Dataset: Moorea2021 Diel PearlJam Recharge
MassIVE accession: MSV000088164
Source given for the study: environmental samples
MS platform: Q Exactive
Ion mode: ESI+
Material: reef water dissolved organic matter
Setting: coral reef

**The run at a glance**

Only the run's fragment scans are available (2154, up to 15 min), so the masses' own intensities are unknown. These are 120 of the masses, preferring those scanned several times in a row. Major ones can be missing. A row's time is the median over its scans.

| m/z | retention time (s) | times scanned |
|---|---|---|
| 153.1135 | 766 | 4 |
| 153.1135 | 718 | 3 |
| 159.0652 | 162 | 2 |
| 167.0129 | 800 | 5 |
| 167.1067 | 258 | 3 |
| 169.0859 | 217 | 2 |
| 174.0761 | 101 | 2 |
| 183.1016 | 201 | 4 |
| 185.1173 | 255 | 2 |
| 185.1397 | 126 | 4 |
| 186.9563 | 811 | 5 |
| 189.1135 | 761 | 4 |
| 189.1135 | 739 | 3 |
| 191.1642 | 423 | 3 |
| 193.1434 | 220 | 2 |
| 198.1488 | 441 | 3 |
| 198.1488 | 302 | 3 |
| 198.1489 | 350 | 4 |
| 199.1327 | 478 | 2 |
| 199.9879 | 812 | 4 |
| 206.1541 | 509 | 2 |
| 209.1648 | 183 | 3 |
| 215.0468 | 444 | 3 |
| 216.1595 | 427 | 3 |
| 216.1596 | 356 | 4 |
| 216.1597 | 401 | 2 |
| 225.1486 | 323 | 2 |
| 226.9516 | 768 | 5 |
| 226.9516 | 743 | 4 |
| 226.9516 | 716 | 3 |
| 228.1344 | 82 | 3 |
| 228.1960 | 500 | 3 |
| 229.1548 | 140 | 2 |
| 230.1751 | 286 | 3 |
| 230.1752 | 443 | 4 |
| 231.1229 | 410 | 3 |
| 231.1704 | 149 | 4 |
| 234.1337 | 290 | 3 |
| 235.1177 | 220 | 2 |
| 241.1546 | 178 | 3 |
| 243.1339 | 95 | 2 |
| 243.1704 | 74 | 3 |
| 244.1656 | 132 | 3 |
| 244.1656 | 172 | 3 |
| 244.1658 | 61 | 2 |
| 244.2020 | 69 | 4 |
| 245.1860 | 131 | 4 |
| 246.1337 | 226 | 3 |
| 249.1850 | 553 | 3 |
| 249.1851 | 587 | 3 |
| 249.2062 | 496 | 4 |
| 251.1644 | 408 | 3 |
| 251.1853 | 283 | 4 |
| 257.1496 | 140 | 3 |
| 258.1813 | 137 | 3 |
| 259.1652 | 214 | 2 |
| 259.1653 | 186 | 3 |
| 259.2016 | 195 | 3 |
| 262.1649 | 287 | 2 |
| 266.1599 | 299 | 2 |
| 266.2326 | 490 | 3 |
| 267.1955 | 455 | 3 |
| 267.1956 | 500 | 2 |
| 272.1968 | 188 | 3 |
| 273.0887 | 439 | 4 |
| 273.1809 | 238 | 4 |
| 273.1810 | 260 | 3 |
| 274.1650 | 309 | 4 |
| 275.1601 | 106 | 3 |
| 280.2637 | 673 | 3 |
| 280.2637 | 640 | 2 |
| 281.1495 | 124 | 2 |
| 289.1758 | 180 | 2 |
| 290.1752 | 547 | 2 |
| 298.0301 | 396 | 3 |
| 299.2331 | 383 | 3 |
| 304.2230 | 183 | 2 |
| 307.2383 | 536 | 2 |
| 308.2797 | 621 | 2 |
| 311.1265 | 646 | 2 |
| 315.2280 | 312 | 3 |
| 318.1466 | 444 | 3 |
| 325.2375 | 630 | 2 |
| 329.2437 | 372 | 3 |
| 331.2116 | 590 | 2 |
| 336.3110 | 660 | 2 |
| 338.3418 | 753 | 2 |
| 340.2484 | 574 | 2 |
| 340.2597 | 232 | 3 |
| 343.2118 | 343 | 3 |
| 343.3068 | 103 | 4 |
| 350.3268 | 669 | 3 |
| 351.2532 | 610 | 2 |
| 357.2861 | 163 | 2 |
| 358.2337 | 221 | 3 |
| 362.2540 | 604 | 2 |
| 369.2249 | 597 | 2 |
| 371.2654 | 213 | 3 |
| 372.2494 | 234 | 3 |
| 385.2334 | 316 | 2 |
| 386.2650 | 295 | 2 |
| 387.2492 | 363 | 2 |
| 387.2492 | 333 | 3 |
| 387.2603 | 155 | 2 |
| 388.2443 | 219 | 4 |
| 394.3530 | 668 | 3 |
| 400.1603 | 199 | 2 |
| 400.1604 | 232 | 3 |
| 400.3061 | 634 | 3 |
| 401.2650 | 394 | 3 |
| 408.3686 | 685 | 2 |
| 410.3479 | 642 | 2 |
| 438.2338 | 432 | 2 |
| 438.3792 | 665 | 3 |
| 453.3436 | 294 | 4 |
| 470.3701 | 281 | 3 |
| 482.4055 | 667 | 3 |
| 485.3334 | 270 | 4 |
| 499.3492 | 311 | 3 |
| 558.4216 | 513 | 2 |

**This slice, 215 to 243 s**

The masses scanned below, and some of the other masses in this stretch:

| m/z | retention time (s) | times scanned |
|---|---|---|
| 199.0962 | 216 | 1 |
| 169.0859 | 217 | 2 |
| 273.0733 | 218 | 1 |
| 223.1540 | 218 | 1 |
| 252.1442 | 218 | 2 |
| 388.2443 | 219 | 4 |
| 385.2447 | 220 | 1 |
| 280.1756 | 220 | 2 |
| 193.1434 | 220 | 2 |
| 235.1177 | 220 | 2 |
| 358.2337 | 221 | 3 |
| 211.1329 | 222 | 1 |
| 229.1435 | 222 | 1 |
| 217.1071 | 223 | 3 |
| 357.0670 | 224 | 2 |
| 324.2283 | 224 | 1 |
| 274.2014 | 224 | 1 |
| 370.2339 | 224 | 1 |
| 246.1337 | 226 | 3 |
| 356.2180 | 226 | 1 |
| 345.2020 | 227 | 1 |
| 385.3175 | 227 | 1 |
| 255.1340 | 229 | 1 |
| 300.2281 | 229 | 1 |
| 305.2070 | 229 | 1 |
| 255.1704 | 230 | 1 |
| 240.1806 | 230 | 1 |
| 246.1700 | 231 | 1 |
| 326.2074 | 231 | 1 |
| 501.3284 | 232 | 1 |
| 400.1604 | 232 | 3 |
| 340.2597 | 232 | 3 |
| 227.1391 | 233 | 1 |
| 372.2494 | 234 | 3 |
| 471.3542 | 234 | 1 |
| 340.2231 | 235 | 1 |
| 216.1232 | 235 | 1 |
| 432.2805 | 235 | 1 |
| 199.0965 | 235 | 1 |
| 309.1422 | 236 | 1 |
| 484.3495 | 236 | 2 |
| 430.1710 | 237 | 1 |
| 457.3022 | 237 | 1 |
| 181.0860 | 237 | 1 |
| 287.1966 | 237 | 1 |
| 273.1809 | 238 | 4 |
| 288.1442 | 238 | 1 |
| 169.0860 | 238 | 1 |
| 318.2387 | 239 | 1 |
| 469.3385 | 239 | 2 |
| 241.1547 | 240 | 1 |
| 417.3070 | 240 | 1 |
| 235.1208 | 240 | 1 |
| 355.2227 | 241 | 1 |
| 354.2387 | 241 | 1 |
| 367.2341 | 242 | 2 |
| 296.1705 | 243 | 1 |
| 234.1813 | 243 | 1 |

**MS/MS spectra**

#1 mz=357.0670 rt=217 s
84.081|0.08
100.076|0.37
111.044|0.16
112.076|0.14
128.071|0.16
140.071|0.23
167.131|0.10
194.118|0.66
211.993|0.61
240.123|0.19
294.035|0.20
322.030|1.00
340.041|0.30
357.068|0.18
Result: Ranked ion formulas (unconfirmed): C14H18N2O5PS+, score 0.73; C15H18ClN2O4S+, score 0.23. Top candidate: [M+H]+ of C14H17N2O5PS. Assuming C14H18N2O5PS+: fragments: 340.041 C14H15NO5PS+, 322.030 C14H13NO4PS+, 294.035 C13H13NO3PS+, 194.118 C11H16NO2+, 140.071 C7H10NO2+, 128.071 C6H10NO2+, 112.076 C6H10NO+, 111.044 C6H7O2+, 100.076 C5H10NO+, 84.081 C5H10N+. Precursor loses NH3 to 340.041, H2O + NH3 to 322.030.

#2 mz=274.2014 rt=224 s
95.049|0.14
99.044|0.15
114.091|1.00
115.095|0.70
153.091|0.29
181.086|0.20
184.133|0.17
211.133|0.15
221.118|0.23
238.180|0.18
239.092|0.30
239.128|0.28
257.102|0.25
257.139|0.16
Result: Best ion formula, uncertain: C14H28NO4+.

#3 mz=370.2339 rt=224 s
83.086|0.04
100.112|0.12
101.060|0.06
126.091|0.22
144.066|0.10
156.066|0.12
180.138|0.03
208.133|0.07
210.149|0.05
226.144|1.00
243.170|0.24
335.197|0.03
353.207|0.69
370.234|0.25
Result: Composition C18H32N3O5+; not identified further.
Peaks:
- m/z 370.234 precursor
- m/z 353.207 C18H29N2O5+ (loss of NH3)
- m/z 243.170 C12H23N2O3+
- m/z 226.144 C12H20NO3+
- m/z 210.149 C12H20NO2+
- m/z 208.133 C12H18NO2+
- m/z 156.066 C7H10NO3+
- m/z 144.066 C6H10NO3+
- m/z 126.091 C7H12NO+
- m/z 101.060 C5H9O2+
- m/z 100.112 C6H14N+
- m/z 83.086 C6H11+

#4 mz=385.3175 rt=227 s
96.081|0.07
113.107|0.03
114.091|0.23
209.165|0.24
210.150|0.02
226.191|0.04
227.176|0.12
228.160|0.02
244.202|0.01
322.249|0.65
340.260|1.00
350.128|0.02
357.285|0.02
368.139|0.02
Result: Ranked ion formulas (unconfirmed): C20H41N4O3+, score 0.50. Precursor loses C2H7N to 340.260. Low-mass fragments fit 114.091 C6H12NO+, 96.081 C6H10N+.

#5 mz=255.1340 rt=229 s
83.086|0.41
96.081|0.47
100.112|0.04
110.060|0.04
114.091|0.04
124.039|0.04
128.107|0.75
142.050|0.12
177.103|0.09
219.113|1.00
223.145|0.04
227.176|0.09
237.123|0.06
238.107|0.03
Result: Ion C12H19N2O4+, likely [M+H]+ of C12H18N2O4; structure open.
Peaks:
- m/z 237.123 C12H17N2O3+ (loss of H2O)
- m/z 219.113 C12H15N2O2+ (loss of 2 H2O)
- m/z 177.103 C10H13N2O+ (loss of C2H6O3)
- m/z 142.050 C6H8NO3+
- m/z 128.107 C7H14NO+
- m/z 110.060 C6H8NO+
- m/z 96.081 C6H10N+
- m/z 83.086 C6H11+

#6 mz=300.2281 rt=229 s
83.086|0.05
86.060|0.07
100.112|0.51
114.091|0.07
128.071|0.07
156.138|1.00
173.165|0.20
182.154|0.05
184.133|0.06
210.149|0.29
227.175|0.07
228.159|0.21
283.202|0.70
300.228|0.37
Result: Ion C15H30N3O3+, likely [M+H]+ of C15H29N3O3; structure open.
Peaks:
- m/z 300.228 precursor
- m/z 283.202 C15H27N2O3+ (loss of NH3)
- m/z 228.159 C12H22NO3+ (loss of C3H8N2)
- m/z 227.175 C12H23N2O2+ (loss of C3H7NO)
- m/z 210.149 C12H20NO2+ (loss of C3H10N2O)
- m/z 184.133 C10H18NO2+
- m/z 182.154 C11H20NO+
- m/z 173.165 C9H21N2O+
- m/z 156.138 C9H18NO+
- m/z 128.071 C6H10NO2+
- m/z 114.091 C6H12NO+
- m/z 100.112 C6H14N+
- m/z 86.060 C4H8NO+
- m/z 83.086 C6H11+

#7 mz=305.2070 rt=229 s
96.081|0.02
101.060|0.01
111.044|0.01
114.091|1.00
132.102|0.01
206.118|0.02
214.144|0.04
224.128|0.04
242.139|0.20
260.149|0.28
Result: Composition C14H29N2O5+; not identified further.
Peaks:
- m/z 260.149 C12H22NO5+ (loss of C2H7N)
- m/z 242.139 C12H20NO4+
- m/z 224.128 C12H18NO3+
- m/z 214.144 C11H20NO3+ (loss of C3H9NO2)
- m/z 114.091 C6H12NO+
Structure candidates for C14H25NO5 [M+NH4]+, most likely first:
- O=C(O)CCCCCCC(=O)NCCCCCC(=O)O (in silico) 0.12
- none of these 0.88

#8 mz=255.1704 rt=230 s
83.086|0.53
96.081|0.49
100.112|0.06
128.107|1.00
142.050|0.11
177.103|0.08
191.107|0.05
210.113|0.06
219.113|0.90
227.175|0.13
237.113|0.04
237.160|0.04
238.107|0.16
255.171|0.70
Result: Best ion formula, uncertain: C13H23N2O3+. A better scan would help confirm this.
Peaks:
- m/z 255.171 precursor
- m/z 237.160 C13H21N2O2+ (loss of H2O)
- m/z 227.175 C12H23N2O2+ (loss of CO)
- m/z 210.113 C11H16NO3+ (loss of C2H7N)
- m/z 191.107 C12H15O2+
- m/z 177.103 C10H13N2O+
- m/z 142.050 C6H8NO3+
- m/z 128.107 C7H14NO+
- m/z 100.112 C6H14N+
- m/z 96.081 C6H10N+
- m/z 83.086 C6H11+

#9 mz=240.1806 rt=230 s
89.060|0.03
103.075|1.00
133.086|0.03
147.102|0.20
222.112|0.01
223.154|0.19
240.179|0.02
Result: Tetraglyme, COCCOCCOCCOCCOC; C10H22O5, [M+NH4]+. No standard was run. Likely class: Organooxygen compounds.
Peaks:
- m/z 240.179 precursor
- m/z 223.154 C10H23O5+ (loss of NH3)
- m/z 147.102 C7H15O3+ from *CCOCCOCCOC
- m/z 103.075 C5H11O2+ from *CCOCCOC
Structure candidates for C10H22O5 [M+NH4]+, most likely first:
- Tetraglyme, COCCOCCOCCOCCOC 0.97
- none of these 0.03

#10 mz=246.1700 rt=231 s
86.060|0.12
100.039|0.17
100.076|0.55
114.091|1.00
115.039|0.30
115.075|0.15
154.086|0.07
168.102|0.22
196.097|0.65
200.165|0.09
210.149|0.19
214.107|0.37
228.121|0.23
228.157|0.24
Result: Composition C12H24NO4+; not identified further.
Peaks:
- m/z 210.149 C12H20NO2+ (loss of 2 H2O)
- m/z 200.165 C11H22NO2+ (loss of CH2O2)
- m/z 168.102 C9H14NO2+
- m/z 115.075 C6H11O2+
- m/z 115.039 C5H7O3+
- m/z 114.091 C6H12NO+
- m/z 100.076 C5H10NO+
- m/z 100.039 C4H6NO2+
- m/z 86.060 C4H8NO+

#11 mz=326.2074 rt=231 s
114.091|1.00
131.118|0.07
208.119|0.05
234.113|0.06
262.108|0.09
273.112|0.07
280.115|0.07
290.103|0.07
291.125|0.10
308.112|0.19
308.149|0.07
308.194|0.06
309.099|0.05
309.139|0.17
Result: Ranked ion formulas (unconfirmed): C16H28N3O4+, score 0.63. Top candidate: [M+H]+ of C16H27N3O4. Assuming C16H28N3O4+: peaks explained: 234.113 C13H16NO3+, 131.118 C6H15N2O+, 114.091 C6H12NO+.

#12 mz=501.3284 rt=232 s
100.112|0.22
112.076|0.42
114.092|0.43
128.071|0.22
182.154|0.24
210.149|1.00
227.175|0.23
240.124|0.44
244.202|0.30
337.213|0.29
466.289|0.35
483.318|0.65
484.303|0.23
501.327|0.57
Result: Ion C24H45N4O7+, likely [M+H]+ of C24H44N4O7; structure open.
Peaks:
- m/z 501.327 precursor
- m/z 484.303 C24H42N3O7+ (loss of NH3)
- m/z 483.318 C24H43N4O6+ (loss of H2O)
- m/z 337.213 C18H29N2O4+
- m/z 244.202 C12H26N3O2+
- m/z 240.124 C12H18NO4+
- m/z 227.175 C12H23N2O2+
- m/z 210.149 C12H20NO2+
- m/z 182.154 C11H20NO+
- m/z 128.071 C6H10NO2+
- m/z 114.092 C6H12NO+
- m/z 112.076 C6H10NO+
- m/z 100.112 C6H14N+

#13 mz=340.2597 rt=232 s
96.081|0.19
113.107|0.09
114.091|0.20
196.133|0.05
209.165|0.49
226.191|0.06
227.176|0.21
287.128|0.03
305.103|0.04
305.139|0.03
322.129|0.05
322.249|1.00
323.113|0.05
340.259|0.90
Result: Composition C18H34N3O3+; not identified further. Likely class: Lactams.
Peaks:
- m/z 340.259 precursor
- m/z 322.249 C18H32N3O2+ (loss of H2O)
- m/z 227.176 C12H23N2O2+
- m/z 226.191 C12H24N3O+
- m/z 209.165 C12H21N2O+
- m/z 196.133 C11H18NO2+
- m/z 114.091 C6H12NO+
- m/z 113.107 C6H13N2+
- m/z 96.081 C6H10N+

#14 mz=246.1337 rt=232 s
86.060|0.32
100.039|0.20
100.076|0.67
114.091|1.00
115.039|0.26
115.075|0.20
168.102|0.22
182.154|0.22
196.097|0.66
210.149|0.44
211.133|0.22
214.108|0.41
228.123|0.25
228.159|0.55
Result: Ion C11H20NO5+, likely [M+H]+ of C11H19NO5; structure open.
Peaks:
- m/z 228.123 C11H18NO4+ (loss of H2O)
- m/z 214.108 C10H16NO4+ (loss of CH4O)
- m/z 196.097 C10H14NO3+
- m/z 168.102 C9H14NO2+ (loss of C2H6O3)
- m/z 115.075 C6H11O2+
- m/z 115.039 C5H7O3+
- m/z 114.091 C6H12NO+
- m/z 100.076 C5H10NO+
- m/z 100.039 C4H6NO2+
- m/z 86.060 C4H8NO+

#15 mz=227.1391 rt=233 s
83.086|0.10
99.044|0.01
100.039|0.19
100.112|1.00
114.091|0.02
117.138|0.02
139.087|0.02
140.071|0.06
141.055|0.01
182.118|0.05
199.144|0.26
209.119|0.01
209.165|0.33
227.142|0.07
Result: Composition C11H19N2O3+; not identified further.
Peaks:
- m/z 199.144 C10H19N2O2+ (loss of CO)
- m/z 182.118 C10H16NO2+ (loss of CH3NO)
- m/z 140.071 C7H10NO2+ (loss of C4H9NO)
- m/z 100.112 C6H14N+
- m/z 100.039 C4H6NO2+
- m/z 83.086 C6H11+

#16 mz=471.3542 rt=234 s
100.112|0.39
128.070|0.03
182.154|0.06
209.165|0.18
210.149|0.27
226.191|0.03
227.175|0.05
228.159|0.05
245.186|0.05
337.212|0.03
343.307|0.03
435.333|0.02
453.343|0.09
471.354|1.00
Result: [M+H]+ of C24H46N4O5; a weak lead is NCCCCCCNC(=O)CCCCC(=O)NCCCCCCNC(=O)CCCCC(=O)O or something close to it.
Peaks:
- m/z 471.354 precursor
- m/z 453.343 C24H45N4O4+ (loss of H2O)
- m/z 435.333 C24H43N4O3+ (loss of 2 H2O)
- m/z 343.307 C18H39N4O2+
- m/z 245.186 C12H25N2O3+
- m/z 228.159 C12H22NO3+
- m/z 227.175 C12H23N2O2+
- m/z 226.191 C12H24N3O+
- m/z 210.149 C12H20NO2+
- m/z 209.165 C12H21N2O+
- m/z 182.154 C11H20NO+
- m/z 128.070 C6H10NO2+
- m/z 100.112 C6H14N+
Structure candidates for C24H46N4O5 [M+H]+, most likely first:
- NCCCCCCNC(=O)CCCCC(=O)NCCCCCCNC(=O)CCCCC(=O)O 0.40
- none of these 0.60

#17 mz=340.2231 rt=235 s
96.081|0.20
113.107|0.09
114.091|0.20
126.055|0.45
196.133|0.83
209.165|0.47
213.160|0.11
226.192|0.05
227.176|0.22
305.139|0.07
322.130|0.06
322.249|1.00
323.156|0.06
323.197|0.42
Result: Best ion formula, uncertain: C17H30N3O4+. This ion alone may not settle the call.
Peaks:
- m/z 323.197 C17H27N2O4+ (loss of NH3)
- m/z 227.176 C12H23N2O2+
- m/z 226.192 C12H24N3O+
- m/z 213.160 C11H21N2O2+
- m/z 209.165 C12H21N2O+
- m/z 196.133 C11H18NO2+
- m/z 126.055 C6H8NO2+
- m/z 114.091 C6H12NO+
- m/z 113.107 C6H13N2+
- m/z 96.081 C6H10N+

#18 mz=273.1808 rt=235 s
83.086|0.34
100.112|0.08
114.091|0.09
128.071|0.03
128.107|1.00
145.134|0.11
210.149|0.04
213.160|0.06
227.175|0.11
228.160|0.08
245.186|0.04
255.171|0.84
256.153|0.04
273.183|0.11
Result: Ion C13H25N2O4+, likely [M+H]+ of C13H24N2O4; structure open.
Peaks:
- m/z 273.183 precursor
- m/z 255.171 C13H23N2O3+ (loss of H2O)
- m/z 228.160 C12H22NO3+ (loss of CH3NO)
- m/z 227.175 C12H23N2O2+ (loss of CH2O2)
- m/z 213.160 C11H21N2O2+ (loss of C2H4O2)
- m/z 210.149 C12H20NO2+ (loss of CH5NO2)
- m/z 145.134 C7H17N2O+
- m/z 128.107 C7H14NO+
- m/z 114.091 C6H12NO+
- m/z 100.112 C6H14N+
- m/z 83.086 C6H11+

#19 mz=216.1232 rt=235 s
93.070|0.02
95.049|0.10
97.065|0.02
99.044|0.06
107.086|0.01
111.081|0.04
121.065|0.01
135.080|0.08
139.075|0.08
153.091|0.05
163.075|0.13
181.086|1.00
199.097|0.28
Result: Composition C10H18NO4+; not identified further.
Peaks:
- m/z 199.097 C10H15O4+ (loss of NH3)
- m/z 181.086 C10H13O3+ (loss of H2O + NH3)
- m/z 163.075 C10H11O2+ (loss of 2 H2O + NH3)
- m/z 153.091 C9H13O2+ (loss of CH5NO2)
- m/z 139.075 C8H11O2+ (loss of C2H7NO2)
- m/z 135.080 C9H11O+
- m/z 99.044 C5H7O2+
- m/z 95.049 C6H7O+

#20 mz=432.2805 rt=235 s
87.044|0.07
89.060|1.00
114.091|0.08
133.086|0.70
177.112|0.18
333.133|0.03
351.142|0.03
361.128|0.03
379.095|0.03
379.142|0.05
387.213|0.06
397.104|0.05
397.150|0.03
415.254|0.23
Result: Likely Nonaethylene glycol, OCCOCCOCCOCCOCCOCCOCCOCCOCCO (C18H38O10, [M+NH4]+). Likely class: Organooxygen compounds.
Peaks:
- m/z 415.254 C18H39O10+ (loss of NH3)
- m/z 177.112 C8H17O4+ from *CCOCCOCCOCCO
- m/z 133.086 C6H13O3+ from *CCOCCOCCO
- m/z 89.060 C4H9O2+ from *CCOCCO
- m/z 87.044 C4H7O2+
Structure candidates for C18H38O10 [M+NH4]+, most likely first:
- Nonaethylene glycol, OCCOCCOCCOCCOCCOCCOCCOCCOCCO 0.85
- none of these 0.15

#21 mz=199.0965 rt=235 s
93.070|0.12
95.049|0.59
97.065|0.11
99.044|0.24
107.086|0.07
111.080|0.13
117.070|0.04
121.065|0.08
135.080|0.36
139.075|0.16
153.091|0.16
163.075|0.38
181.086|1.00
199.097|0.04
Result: Composition C10H15O4+; not identified further.
Peaks:
- m/z 199.097 precursor
- m/z 181.086 C10H13O3+ (loss of H2O)
- m/z 163.075 C10H11O2+ (loss of 2 H2O)
- m/z 153.091 C9H13O2+ (loss of CH2O2)
- m/z 139.075 C8H11O2+ (loss of C2H4O2)
- m/z 135.080 C9H11O+ (loss of CH2O2 + H2O)
- m/z 121.065 C8H9O+ (loss of C2H6O3)
- m/z 117.070 C9H9+
- m/z 111.080 C7H11O+ (loss of C3H4O3)
- m/z 107.086 C8H11+ (loss of C2H4O4)
- m/z 99.044 C5H7O2+
- m/z 97.065 C6H9O+
- m/z 95.049 C6H7O+
- m/z 93.070 C7H9+

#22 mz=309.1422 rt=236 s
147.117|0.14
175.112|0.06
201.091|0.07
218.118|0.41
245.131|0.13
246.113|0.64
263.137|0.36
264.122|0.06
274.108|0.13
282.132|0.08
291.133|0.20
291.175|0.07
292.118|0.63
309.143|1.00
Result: Best ion formula, uncertain: C13H22N2NaO5+. This ion alone may not settle the call.

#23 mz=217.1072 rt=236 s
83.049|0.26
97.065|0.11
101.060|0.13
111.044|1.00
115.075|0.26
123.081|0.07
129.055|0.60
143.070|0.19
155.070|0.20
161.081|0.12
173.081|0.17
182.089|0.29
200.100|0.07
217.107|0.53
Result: Composition C10H17O5+; not identified further.
Peaks:
- m/z 217.107 precursor
- m/z 173.081 C8H13O4+ (loss of C2H4O)
- m/z 161.081 C7H13O4+ (loss of C3H4O)
- m/z 155.070 C8H11O3+ (loss of C2H6O2)
- m/z 143.070 C7H11O3+ (loss of C3H6O2)
- m/z 129.055 C6H9O3+ (loss of C4H8O2)
- m/z 123.081 C8H11O+ (loss of C2H6O4)
- m/z 115.075 C6H11O2+
- m/z 111.044 C6H7O2+
- m/z 101.060 C5H9O2+
- m/z 97.065 C6H9O+
- m/z 83.049 C5H7O+

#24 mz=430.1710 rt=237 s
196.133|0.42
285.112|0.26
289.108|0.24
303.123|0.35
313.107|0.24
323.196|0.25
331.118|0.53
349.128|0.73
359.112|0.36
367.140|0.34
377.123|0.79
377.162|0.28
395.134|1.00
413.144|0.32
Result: Composition C19H28NO10+; not identified further.
Peaks:
- m/z 413.144 C19H25O10+ (loss of NH3)
- m/z 395.134 C19H23O9+ (loss of H2O + NH3)
- m/z 377.123 C19H21O8+ (loss of 2 H2O + NH3)
- m/z 367.140 C18H23O8+ (loss of CH5NO2)
- m/z 359.112 C19H19O7+
- m/z 349.128 C18H21O7+
- m/z 331.118 C18H19O6+
- m/z 313.107 C18H17O5+
- m/z 303.123 C17H19O5+
- m/z 289.108 C16H17O5+
- m/z 285.112 C17H17O4+
- m/z 196.133 C11H18NO2+

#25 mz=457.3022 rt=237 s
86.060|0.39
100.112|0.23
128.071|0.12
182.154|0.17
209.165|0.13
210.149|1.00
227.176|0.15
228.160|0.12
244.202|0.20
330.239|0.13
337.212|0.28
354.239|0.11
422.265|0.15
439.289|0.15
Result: Ion C22H41N4O6+, likely [M+H]+ of C22H40N4O6; structure open. Likely class: Carboxylic acids and derivatives.
Peaks:
- m/z 422.265 C22H36N3O5+ (loss of H2O + NH3)
- m/z 354.239 C18H32N3O4+
- m/z 337.212 C18H29N2O4+
- m/z 330.239 C16H32N3O4+
- m/z 244.202 C12H26N3O2+
- m/z 228.160 C12H22NO3+
- m/z 227.176 C12H23N2O2+
- m/z 210.149 C12H20NO2+
- m/z 209.165 C12H21N2O+
- m/z 182.154 C11H20NO+
- m/z 128.071 C6H10NO2+
- m/z 100.112 C6H14N+
- m/z 86.060 C4H8NO+
Structure candidates for C22H40N4O6 [M+H]+, most likely first:
- NC(=O)CCCCC(=O)NCCCCCCNC(=O)CCCCC(=O)NCCCC(=O)O (in silico) 0.16
- none of these 0.84

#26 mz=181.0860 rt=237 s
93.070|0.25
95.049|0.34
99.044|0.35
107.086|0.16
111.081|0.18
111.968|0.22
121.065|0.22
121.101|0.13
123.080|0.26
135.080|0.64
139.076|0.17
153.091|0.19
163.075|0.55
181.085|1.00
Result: Composition C10H13O3+; not identified further. May be an in-source fragment.
Peaks:
- m/z 181.085 precursor
- m/z 163.075 C10H11O2+ (loss of H2O)
- m/z 153.091 C9H13O2+ (loss of CO)
- m/z 139.076 C8H11O2+ (loss of C2H2O)
- m/z 135.080 C9H11O+ (loss of CH2O2)
- m/z 123.080 C8H11O+ (loss of C2H2O2)
- m/z 121.065 C8H9O+ (loss of C2H4O2)
- m/z 111.081 C7H11O+ (loss of C3H2O2)
- m/z 107.086 C8H11+ (loss of C2H2O3)
- m/z 99.044 C5H7O2+ (loss of C5H6O)
- m/z 95.049 C6H7O+ (loss of C4H6O2)
- m/z 93.070 C7H9+ (loss of C3H4O3)

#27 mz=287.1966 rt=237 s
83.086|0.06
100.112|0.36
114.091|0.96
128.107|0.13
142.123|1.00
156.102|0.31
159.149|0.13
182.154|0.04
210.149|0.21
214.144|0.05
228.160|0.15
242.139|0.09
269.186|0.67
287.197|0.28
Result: Ion C14H27N2O4+, likely [M+H]+ of C14H26N2O4; structure open. Likely class: Fatty Acyls. A better scan would help confirm this.
Peaks:
- m/z 287.197 precursor
- m/z 269.186 C14H25N2O3+ (loss of H2O)
- m/z 242.139 C12H20NO4+ (loss of C2H7N)
- m/z 228.160 C12H22NO3+ (loss of C2H5NO)
- m/z 214.144 C11H20NO3+ (loss of C3H7NO)
- m/z 210.149 C12H20NO2+ (loss of C2H7NO2)
- m/z 182.154 C11H20NO+
- m/z 159.149 C8H19N2O+
- m/z 156.102 C8H14NO2+
- m/z 142.123 C8H16NO+
- m/z 128.107 C7H14NO+
- m/z 114.091 C6H12NO+
- m/z 100.112 C6H14N+
- m/z 83.086 C6H11+
Structure candidates for C14H26N2O4 [M+H]+, most likely first:
- CC(=O)NCCCCCCNC(=O)CCCCC(=O)O (in silico) 0.15
- none of these 0.85

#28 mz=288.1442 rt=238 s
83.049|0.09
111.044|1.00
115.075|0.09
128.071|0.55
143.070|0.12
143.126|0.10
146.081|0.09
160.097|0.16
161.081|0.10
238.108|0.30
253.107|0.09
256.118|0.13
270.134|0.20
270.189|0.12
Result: Composition C13H22NO6+; not identified further.
Peaks:
- m/z 270.134 C13H20NO5+ (loss of H2O)
- m/z 256.118 C12H18NO5+ (loss of CH4O)
- m/z 253.107 C13H17O5+ (loss of H2O + NH3)
- m/z 238.108 C12H16NO4+
- m/z 161.081 C7H13O4+
- m/z 160.097 C7H14NO3+
- m/z 146.081 C6H12NO3+
- m/z 143.070 C7H11O3+
- m/z 128.071 C6H10NO2+
- m/z 115.075 C6H11O2+
- m/z 111.044 C6H7O2+
- m/z 83.049 C5H7O+

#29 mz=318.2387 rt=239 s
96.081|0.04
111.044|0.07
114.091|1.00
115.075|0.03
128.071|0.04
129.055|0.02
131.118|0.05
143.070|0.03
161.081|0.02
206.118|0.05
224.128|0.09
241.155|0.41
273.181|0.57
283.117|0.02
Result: Ion C15H32N3O4+, likely [M+NH4]+ of C15H28N2O4; structure open.
Peaks:
- m/z 273.181 C13H25N2O4+ (loss of C2H7N)
- m/z 241.155 C12H21N2O3+
- m/z 131.118 C6H15N2O+
- m/z 114.091 C6H12NO+
- m/z 111.044 C6H7O2+

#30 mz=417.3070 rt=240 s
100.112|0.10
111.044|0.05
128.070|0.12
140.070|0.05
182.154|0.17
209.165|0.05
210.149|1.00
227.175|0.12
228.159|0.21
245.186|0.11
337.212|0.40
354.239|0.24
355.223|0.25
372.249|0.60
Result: Best ion formula, uncertain: C20H41N4O5+. A better scan would help confirm this.
Peaks:
- m/z 372.249 C18H34N3O5+ (loss of C2H7N)
- m/z 354.239 C18H32N3O4+
- m/z 245.186 C12H25N2O3+
- m/z 228.159 C12H22NO3+
- m/z 227.175 C12H23N2O2+
- m/z 210.149 C12H20NO2+
- m/z 209.165 C12H21N2O+
- m/z 182.154 C11H20NO+
- m/z 140.070 C7H10NO2+
- m/z 128.070 C6H10NO2+
- m/z 111.044 C6H7O2+
- m/z 100.112 C6H14N+

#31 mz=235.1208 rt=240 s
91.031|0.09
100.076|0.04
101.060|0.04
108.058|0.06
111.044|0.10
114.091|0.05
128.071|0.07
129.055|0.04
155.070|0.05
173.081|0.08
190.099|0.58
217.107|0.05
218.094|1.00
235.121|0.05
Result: Ion C10H20ClN2O2+, likely [M+H]+ of C10H19ClN2O2; structure open. Likely class: Fatty Acyls.
Peaks:
- m/z 235.121 precursor
- m/z 218.094 C10H17ClNO2+ (loss of NH3)
- m/z 190.099 C9H17ClNO+ (loss of CH3NO)
- m/z 128.071 C6H10NO2+
- m/z 114.091 C6H12NO+
- m/z 111.044 C6H7O2+
- m/z 108.058 C4H11ClN+
- m/z 101.060 C5H9O2+
- m/z 100.076 C5H10NO+
- m/z 91.031 C4H8Cl+
Structure candidates for C10H19ClN2O2 [M+H]+, most likely first:
- NC(=O)CCCCC(=O)NCCCCCl (in silico) 0.14
- none of these 0.86

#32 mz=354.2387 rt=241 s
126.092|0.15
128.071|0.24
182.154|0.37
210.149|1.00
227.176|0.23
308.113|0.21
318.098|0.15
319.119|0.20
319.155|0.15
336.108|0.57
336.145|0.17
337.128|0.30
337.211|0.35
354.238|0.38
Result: Ion C18H32N3O4+, likely [M+H]+ of C18H31N3O4; structure open. A better scan would help confirm this.
Peaks:
- m/z 354.238 precursor
- m/z 227.176 C12H23N2O2+
- m/z 210.149 C12H20NO2+
- m/z 182.154 C11H20NO+
- m/z 128.071 C6H10NO2+
- m/z 126.092 C7H12NO+

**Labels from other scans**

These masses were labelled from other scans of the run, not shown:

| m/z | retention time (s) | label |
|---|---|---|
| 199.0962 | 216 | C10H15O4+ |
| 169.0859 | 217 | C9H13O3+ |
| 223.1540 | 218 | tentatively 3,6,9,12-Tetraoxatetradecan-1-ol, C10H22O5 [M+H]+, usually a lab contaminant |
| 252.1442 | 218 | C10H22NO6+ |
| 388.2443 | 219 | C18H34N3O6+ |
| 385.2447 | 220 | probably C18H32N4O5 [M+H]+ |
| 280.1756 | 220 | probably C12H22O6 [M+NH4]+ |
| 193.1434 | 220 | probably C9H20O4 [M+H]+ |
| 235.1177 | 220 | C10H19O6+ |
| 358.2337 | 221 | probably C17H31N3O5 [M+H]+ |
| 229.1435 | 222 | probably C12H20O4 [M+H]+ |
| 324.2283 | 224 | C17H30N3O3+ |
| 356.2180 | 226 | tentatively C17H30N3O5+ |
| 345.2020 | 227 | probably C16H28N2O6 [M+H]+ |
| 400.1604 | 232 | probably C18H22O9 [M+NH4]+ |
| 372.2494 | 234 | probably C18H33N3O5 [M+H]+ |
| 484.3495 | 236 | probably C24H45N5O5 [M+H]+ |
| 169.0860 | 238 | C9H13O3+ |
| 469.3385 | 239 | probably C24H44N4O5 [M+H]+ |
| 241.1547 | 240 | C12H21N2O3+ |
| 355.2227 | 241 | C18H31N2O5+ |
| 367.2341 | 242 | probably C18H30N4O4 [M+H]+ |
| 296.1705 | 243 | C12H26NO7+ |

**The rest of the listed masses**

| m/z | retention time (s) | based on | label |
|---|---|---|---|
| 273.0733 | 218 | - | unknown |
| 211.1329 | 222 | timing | probably [M+H-H2O]+ of the molecule that gives 229.1435 (C12H20O4) |
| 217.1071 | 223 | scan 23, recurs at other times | C10H17O5+ (perhaps background, or a peak's tail) |
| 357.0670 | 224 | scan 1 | unknown |
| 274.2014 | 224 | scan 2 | tentatively C14H28NO4+ |
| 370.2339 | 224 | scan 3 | C18H32N3O5+ |
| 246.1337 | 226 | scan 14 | probably C11H19NO5 [M+H]+ |
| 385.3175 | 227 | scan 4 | unknown |
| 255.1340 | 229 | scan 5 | probably C12H18N2O4 [M+H]+ |
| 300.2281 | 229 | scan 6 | probably C15H29N3O3 [M+H]+ |
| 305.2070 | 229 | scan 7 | C14H29N2O5+ |
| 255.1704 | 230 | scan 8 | tentatively C13H23N2O3+ |
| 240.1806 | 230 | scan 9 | Tetraglyme, C10H22O5 [M+NH4]+, usually a lab contaminant |
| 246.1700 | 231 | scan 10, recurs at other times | C12H24NO4+ (perhaps background, or a peak's tail) |
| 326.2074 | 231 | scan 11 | unknown |
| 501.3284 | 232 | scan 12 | probably C24H44N4O7 [M+H]+ |
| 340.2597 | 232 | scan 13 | C18H34N3O3+ |
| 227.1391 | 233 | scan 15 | C11H19N2O3+ |
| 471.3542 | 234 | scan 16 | tentatively NCCCCCCNC(=O)CCCCC(=O)NCCCCCCNC(=O)CCCCC(=O)O or an isomer, C24H46N4O5 [M+H]+, usually a lab contaminant |
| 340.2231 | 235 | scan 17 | tentatively C17H30N3O4+ |
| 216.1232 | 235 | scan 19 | C10H18NO4+ |
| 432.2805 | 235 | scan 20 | likely Nonaethylene glycol, C18H38O10 [M+NH4]+, usually a lab contaminant |
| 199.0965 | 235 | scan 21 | C10H15O4+ |
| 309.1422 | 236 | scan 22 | tentatively C13H22N2NaO5+ |
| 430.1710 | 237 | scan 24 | C19H28NO10+ |
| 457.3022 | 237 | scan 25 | probably C22H40N4O6 [M+H]+ |
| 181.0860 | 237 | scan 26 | C10H13O3+ |
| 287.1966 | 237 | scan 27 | probably C14H26N2O4 [M+H]+ |
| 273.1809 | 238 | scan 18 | probably C13H24N2O4 [M+H]+ |
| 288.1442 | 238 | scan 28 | C13H22NO6+ |
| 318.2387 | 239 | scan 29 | probably C15H28N2O4 [M+NH4]+ |
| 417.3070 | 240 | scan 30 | tentatively C20H41N4O5+ |
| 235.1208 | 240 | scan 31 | probably C10H19ClN2O2 [M+H]+ |
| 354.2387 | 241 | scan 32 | probably C18H31N3O4 [M+H]+ |
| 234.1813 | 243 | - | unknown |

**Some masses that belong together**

- At 222 s, 2 masses probably come from one molecule, C12H20O4: 229.1435 [M+H]+ and 211.1329 [M+H-H2O]+.